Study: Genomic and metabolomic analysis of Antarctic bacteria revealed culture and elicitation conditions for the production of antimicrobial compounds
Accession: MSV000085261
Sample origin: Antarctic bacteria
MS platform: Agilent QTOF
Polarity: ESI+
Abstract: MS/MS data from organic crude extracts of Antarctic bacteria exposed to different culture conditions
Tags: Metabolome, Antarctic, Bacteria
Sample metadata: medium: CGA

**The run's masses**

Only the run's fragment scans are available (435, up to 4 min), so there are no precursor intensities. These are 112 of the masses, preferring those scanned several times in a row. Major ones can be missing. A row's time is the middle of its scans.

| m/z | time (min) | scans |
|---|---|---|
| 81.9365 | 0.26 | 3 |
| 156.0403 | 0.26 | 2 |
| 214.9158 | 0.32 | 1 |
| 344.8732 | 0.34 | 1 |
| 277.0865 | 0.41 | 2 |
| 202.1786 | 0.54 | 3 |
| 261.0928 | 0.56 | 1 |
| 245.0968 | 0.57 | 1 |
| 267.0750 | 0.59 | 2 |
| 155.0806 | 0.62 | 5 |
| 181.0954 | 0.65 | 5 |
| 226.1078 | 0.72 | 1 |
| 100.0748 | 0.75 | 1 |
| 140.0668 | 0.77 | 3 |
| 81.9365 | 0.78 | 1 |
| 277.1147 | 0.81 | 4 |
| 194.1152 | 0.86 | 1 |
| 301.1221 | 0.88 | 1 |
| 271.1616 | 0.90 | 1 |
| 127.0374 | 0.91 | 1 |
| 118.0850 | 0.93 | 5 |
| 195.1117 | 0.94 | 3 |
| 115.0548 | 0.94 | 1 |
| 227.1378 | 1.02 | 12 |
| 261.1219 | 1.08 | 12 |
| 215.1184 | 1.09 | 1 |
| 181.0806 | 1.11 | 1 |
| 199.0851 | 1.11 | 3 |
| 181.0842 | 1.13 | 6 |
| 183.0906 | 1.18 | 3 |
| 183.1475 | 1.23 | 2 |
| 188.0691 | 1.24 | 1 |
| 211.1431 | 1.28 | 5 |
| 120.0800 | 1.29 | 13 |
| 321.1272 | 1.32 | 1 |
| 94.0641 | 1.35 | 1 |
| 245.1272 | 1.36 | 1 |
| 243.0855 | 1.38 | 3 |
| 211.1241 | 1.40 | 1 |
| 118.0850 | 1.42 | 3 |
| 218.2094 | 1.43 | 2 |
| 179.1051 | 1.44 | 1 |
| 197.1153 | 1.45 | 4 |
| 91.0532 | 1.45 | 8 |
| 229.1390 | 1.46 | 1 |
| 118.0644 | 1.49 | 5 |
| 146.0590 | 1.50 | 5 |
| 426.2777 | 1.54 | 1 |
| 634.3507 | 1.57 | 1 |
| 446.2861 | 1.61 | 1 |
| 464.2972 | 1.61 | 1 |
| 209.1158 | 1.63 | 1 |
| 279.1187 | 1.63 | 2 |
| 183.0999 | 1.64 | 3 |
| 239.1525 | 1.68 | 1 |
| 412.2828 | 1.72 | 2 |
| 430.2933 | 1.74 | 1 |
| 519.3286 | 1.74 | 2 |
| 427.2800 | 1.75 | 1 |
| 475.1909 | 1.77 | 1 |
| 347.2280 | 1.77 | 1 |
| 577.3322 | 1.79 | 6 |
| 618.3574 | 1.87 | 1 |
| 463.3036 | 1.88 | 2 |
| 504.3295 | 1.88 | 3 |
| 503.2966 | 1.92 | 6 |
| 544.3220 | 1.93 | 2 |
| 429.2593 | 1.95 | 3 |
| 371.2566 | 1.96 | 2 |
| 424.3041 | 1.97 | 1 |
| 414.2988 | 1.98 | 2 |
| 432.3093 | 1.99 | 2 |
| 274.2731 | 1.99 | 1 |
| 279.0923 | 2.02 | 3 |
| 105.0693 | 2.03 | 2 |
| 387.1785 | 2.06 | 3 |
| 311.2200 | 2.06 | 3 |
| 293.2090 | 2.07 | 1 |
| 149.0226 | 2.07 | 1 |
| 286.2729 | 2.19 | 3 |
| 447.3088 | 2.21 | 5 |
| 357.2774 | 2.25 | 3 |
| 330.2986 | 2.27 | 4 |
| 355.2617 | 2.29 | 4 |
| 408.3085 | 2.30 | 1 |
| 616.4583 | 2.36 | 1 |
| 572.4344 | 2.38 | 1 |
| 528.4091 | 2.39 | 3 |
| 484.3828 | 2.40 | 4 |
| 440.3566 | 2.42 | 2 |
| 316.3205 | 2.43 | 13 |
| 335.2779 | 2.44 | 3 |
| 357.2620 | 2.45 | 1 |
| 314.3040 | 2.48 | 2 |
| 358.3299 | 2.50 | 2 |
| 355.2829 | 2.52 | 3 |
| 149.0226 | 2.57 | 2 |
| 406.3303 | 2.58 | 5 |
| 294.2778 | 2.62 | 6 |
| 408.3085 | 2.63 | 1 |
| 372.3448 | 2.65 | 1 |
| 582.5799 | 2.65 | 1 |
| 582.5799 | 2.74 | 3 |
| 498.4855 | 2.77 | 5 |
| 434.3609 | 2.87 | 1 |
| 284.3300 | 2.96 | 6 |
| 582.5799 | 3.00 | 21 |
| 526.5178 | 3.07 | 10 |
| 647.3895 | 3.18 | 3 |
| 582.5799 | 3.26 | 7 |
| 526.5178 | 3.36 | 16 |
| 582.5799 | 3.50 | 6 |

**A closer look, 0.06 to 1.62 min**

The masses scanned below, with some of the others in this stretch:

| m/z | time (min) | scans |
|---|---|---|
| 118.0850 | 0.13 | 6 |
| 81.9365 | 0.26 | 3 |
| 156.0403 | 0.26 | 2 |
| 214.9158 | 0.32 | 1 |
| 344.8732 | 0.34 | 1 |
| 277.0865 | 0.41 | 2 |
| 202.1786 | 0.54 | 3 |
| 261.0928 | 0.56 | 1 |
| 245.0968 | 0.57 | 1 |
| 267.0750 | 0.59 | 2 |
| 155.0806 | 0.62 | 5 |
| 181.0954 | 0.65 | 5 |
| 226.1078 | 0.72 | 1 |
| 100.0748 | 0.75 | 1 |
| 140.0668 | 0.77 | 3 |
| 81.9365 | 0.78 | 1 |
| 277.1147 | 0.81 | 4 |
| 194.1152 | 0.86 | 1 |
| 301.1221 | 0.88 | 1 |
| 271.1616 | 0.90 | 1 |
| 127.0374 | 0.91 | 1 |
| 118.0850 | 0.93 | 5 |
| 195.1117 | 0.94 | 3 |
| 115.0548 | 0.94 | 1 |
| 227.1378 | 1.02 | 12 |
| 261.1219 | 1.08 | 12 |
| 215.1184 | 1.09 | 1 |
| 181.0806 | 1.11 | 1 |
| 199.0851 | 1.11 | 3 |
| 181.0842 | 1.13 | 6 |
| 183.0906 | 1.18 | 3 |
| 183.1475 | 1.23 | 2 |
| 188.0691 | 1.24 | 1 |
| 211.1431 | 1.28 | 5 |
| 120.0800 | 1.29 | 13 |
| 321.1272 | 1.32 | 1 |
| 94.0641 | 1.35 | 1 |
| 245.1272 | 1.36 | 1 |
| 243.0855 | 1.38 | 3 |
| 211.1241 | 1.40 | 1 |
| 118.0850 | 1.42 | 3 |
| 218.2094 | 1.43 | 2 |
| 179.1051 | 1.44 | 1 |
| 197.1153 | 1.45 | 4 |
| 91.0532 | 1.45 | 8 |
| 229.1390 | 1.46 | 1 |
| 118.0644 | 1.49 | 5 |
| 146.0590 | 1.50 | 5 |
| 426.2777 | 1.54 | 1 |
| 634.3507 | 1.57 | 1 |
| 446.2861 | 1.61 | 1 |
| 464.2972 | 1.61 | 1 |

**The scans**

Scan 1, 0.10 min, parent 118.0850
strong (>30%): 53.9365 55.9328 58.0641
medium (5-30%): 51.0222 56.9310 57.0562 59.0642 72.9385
Ion formula probably C5H12NO2+. Some main peaks are unassigned, so the spectrum may be mixed.

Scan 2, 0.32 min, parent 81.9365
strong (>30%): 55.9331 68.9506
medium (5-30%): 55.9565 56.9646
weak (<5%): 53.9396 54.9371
Reads as inorganic or metal-containing ion. Confidence 0.80.

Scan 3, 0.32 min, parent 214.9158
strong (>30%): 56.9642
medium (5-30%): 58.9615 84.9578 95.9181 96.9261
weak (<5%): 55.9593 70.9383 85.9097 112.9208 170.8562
Reads as inorganic or metal-containing ion. Confidence 0.80.

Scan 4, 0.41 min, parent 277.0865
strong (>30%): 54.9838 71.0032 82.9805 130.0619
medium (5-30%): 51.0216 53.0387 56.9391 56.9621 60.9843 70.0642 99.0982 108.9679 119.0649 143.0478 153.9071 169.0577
By mass alone: 70.0642 C4H8N+, 53.0387 C4H5+. Possible markers: 70.0642 (proline immonium).

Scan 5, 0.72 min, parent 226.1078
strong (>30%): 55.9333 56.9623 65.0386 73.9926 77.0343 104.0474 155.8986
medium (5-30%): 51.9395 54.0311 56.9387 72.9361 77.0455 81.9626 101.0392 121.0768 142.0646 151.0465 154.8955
By mass alone: 65.0386 C5H5+.

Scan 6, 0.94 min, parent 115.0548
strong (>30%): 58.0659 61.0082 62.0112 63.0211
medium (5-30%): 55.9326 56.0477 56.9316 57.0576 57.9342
Ion formula probably C9H7+. Possibly formed in the source. Some main peaks are unassigned, so the spectrum may be mixed.

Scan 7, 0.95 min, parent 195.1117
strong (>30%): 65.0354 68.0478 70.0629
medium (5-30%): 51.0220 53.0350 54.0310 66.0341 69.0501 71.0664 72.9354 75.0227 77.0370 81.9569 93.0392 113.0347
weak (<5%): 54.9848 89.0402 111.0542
Ion formula C10H15N2O2+; adduct and structure open. This scan alone may not settle the call. Some main peaks are unassigned, so the spectrum may be mixed.

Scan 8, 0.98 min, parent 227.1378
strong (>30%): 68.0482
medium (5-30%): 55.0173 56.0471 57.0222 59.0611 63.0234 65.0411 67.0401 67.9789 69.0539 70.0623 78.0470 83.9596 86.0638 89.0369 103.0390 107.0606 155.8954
Ion formula probably C11H19N2O3+. Confidence 0.57.

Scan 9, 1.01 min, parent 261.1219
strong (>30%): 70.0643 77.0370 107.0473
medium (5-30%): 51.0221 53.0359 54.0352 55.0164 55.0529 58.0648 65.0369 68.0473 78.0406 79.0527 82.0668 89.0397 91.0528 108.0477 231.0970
Likely cyclo(tyrosyl-prolyl), O=C1NC(Cc2ccc(O)cc2)C(=O)N2CCCC12 or a close isomer (C14H16N2O3, [M+H]+). Confidence 0.89.

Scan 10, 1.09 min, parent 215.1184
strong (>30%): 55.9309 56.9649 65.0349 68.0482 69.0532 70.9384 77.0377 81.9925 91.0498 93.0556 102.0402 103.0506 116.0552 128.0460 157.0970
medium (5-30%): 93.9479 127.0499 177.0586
Ion formula probably C13H15N2O+. This scan alone may not settle the call. Some main peaks are unassigned, so the spectrum may be mixed.

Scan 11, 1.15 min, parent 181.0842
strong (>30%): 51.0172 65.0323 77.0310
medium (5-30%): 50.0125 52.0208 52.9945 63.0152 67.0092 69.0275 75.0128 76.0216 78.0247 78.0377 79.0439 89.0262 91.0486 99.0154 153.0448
Ion formula probably C10H13O3+. Some main peaks are unassigned, so the spectrum may be mixed.

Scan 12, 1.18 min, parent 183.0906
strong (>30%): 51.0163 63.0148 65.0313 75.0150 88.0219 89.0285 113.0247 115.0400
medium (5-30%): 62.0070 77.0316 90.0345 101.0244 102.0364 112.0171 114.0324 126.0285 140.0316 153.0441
Ion formula probably C12H11N2+. This scan alone may not settle the call. Some main peaks are unassigned, so the spectrum may be mixed.

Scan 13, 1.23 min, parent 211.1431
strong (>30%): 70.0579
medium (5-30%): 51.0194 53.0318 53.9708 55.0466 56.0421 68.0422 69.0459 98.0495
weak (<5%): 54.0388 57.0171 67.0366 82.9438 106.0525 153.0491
Ion formula C11H19N2O2+; adduct and structure open. This scan alone may not settle the call. Some main peaks are unassigned, so the spectrum may be mixed.

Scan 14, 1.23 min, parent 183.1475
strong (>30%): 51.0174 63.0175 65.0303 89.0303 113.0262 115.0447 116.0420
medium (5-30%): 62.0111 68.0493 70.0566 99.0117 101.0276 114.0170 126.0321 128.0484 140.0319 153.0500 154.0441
Ion formula probably C10H19N2O+. This scan alone may not settle the call. Some main peaks are unassigned, so the spectrum may be mixed.

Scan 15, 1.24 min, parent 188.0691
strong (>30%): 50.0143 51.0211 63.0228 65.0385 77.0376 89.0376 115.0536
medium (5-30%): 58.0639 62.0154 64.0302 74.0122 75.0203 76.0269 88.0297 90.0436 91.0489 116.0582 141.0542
Ion formula probably C11H10NO2+. Confidence 0.51.

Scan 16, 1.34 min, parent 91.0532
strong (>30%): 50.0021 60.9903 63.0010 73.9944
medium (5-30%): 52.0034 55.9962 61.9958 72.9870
Ion formula probably C7H7+. This scan alone may not settle the call. Some main peaks are unassigned, so the spectrum may be mixed.

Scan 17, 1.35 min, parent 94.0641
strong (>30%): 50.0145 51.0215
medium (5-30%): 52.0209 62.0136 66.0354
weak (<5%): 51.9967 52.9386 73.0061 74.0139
Ion formula C6H8N+; adduct and structure open. Confidence 0.99.

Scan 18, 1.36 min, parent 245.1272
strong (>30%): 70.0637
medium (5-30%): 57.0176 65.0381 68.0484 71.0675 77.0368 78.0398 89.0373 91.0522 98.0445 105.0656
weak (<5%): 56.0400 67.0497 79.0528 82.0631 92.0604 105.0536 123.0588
Tentatively cyclo(L-Phe-D-Pro), O=C1NC(Cc2ccccc2)C(=O)N2CCCC12 or a related isomer (C14H16N2O2, [M+H]+). Confidence 0.69.

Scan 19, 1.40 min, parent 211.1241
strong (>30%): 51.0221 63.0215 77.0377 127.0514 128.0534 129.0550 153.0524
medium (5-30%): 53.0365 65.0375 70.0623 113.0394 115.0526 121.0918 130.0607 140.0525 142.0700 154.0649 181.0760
Ion formula probably C14H15N2+. This scan alone may not settle the call. Some main peaks are unassigned, so the spectrum may be mixed.

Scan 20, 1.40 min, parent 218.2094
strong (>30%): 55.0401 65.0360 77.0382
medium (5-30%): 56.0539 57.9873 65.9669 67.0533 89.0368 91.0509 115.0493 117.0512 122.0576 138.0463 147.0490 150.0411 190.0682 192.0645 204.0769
Ion formula probably C12H28NO2+. This scan alone may not settle the call. Some main peaks are unassigned, so the spectrum may be mixed.

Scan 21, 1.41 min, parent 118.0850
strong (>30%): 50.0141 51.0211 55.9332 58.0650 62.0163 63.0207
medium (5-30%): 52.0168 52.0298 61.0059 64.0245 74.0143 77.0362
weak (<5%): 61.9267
Ion formula probably C5H12NO2+.

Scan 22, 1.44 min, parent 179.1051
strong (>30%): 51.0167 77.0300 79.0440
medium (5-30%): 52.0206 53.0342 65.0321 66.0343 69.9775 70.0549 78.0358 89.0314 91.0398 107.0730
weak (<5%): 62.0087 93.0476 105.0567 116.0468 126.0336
Ion formula probably C11H15O2+. This scan alone may not settle the call. Some main peaks are unassigned, so the spectrum may be mixed.

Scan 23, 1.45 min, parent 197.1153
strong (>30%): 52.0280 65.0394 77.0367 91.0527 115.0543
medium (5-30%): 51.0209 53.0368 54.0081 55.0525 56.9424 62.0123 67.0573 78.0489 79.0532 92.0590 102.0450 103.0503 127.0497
Ion C11H17O3+, likely [M+H]+ of C11H16O3; structure open. Confidence 0.81.

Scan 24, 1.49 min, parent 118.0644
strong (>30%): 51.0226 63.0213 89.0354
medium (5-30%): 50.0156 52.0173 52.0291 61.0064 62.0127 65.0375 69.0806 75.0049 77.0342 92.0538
Ion formula C8H8N+; adduct and structure open. Confidence 1.00.

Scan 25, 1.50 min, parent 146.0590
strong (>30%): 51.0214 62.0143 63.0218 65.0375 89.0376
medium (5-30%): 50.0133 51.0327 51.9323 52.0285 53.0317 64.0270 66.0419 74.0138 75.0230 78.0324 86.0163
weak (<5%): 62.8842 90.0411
Ion formula C9H8NO+; adduct and structure open. Confidence 1.00.

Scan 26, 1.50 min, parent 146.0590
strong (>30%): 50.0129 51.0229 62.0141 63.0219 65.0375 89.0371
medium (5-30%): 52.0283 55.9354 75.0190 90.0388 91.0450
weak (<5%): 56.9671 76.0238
Ion formula C9H8NO+; adduct and structure open. Confidence 1.00.

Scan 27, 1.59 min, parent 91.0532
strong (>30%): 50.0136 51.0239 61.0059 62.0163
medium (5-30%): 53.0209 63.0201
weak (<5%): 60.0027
Ion formula probably C7H7+. Confidence 0.83.

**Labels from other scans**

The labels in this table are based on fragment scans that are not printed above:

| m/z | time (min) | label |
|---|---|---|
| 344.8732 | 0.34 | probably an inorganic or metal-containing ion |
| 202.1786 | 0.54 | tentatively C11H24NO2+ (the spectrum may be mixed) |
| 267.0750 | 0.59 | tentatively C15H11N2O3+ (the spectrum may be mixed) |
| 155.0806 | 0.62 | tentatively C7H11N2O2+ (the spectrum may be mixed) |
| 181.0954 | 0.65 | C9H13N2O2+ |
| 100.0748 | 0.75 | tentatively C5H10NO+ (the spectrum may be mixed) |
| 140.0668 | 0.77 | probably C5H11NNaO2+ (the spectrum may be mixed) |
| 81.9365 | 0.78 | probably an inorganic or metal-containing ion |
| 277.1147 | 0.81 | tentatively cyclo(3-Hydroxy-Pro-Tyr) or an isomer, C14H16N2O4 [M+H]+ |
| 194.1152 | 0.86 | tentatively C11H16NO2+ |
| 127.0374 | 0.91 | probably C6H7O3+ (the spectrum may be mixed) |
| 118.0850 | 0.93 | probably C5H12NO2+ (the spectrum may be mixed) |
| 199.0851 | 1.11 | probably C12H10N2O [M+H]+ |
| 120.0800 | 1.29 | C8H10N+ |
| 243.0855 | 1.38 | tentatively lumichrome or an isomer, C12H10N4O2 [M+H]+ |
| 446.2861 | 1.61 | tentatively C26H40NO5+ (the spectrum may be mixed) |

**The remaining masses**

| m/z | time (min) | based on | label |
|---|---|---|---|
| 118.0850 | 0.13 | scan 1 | tentatively C5H12NO2+ (the spectrum may be mixed) |
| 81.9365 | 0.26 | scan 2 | probably an inorganic or metal-containing ion |
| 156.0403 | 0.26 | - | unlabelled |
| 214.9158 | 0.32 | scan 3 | probably an inorganic or metal-containing ion |
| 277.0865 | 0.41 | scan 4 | unlabelled |
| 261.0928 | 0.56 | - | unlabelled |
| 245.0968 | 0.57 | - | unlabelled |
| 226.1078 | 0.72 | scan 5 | unlabelled |
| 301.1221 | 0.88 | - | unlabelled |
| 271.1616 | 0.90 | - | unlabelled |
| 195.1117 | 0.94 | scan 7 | probably C10H15N2O2+ (the spectrum may be mixed) |
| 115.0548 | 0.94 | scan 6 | tentatively C9H7+ (the spectrum may be mixed) |
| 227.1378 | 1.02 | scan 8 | tentatively C11H19N2O3+ |
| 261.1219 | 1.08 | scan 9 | likely cyclo(tyrosyl-prolyl) or an isomer, C14H16N2O3 [M+H]+ |
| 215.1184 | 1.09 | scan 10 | tentatively C13H15N2O+ (the spectrum may be mixed) |
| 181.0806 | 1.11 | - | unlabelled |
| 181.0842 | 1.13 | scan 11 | tentatively C10H13O3+ (the spectrum may be mixed) |
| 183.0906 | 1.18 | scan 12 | tentatively C12H11N2+ (the spectrum may be mixed) |
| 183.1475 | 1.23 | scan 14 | tentatively C10H19N2O+ (the spectrum may be mixed) |
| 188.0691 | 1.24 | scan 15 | tentatively C11H10NO2+ |
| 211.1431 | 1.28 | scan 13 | probably C11H19N2O2+ (the spectrum may be mixed) |
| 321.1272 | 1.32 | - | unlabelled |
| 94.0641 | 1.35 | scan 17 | C6H8N+ |
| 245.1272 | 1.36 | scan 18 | tentatively cyclo(L-Phe-D-Pro) or an isomer, C14H16N2O2 [M+H]+ |
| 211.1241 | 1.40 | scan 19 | tentatively C14H15N2+ (the spectrum may be mixed) |
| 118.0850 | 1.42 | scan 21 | tentatively C5H12NO2+ |
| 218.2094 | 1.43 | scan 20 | tentatively C12H28NO2+ (the spectrum may be mixed) |
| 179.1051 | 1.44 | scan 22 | tentatively C11H15O2+ (the spectrum may be mixed) |
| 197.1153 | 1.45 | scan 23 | probably C11H16O3 [M+H]+ |
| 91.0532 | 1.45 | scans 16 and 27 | tentatively C7H7+ (the spectrum may be mixed) |
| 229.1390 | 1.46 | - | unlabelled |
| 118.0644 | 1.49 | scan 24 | C8H8N+ |
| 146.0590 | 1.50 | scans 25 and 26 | C9H8NO+ |
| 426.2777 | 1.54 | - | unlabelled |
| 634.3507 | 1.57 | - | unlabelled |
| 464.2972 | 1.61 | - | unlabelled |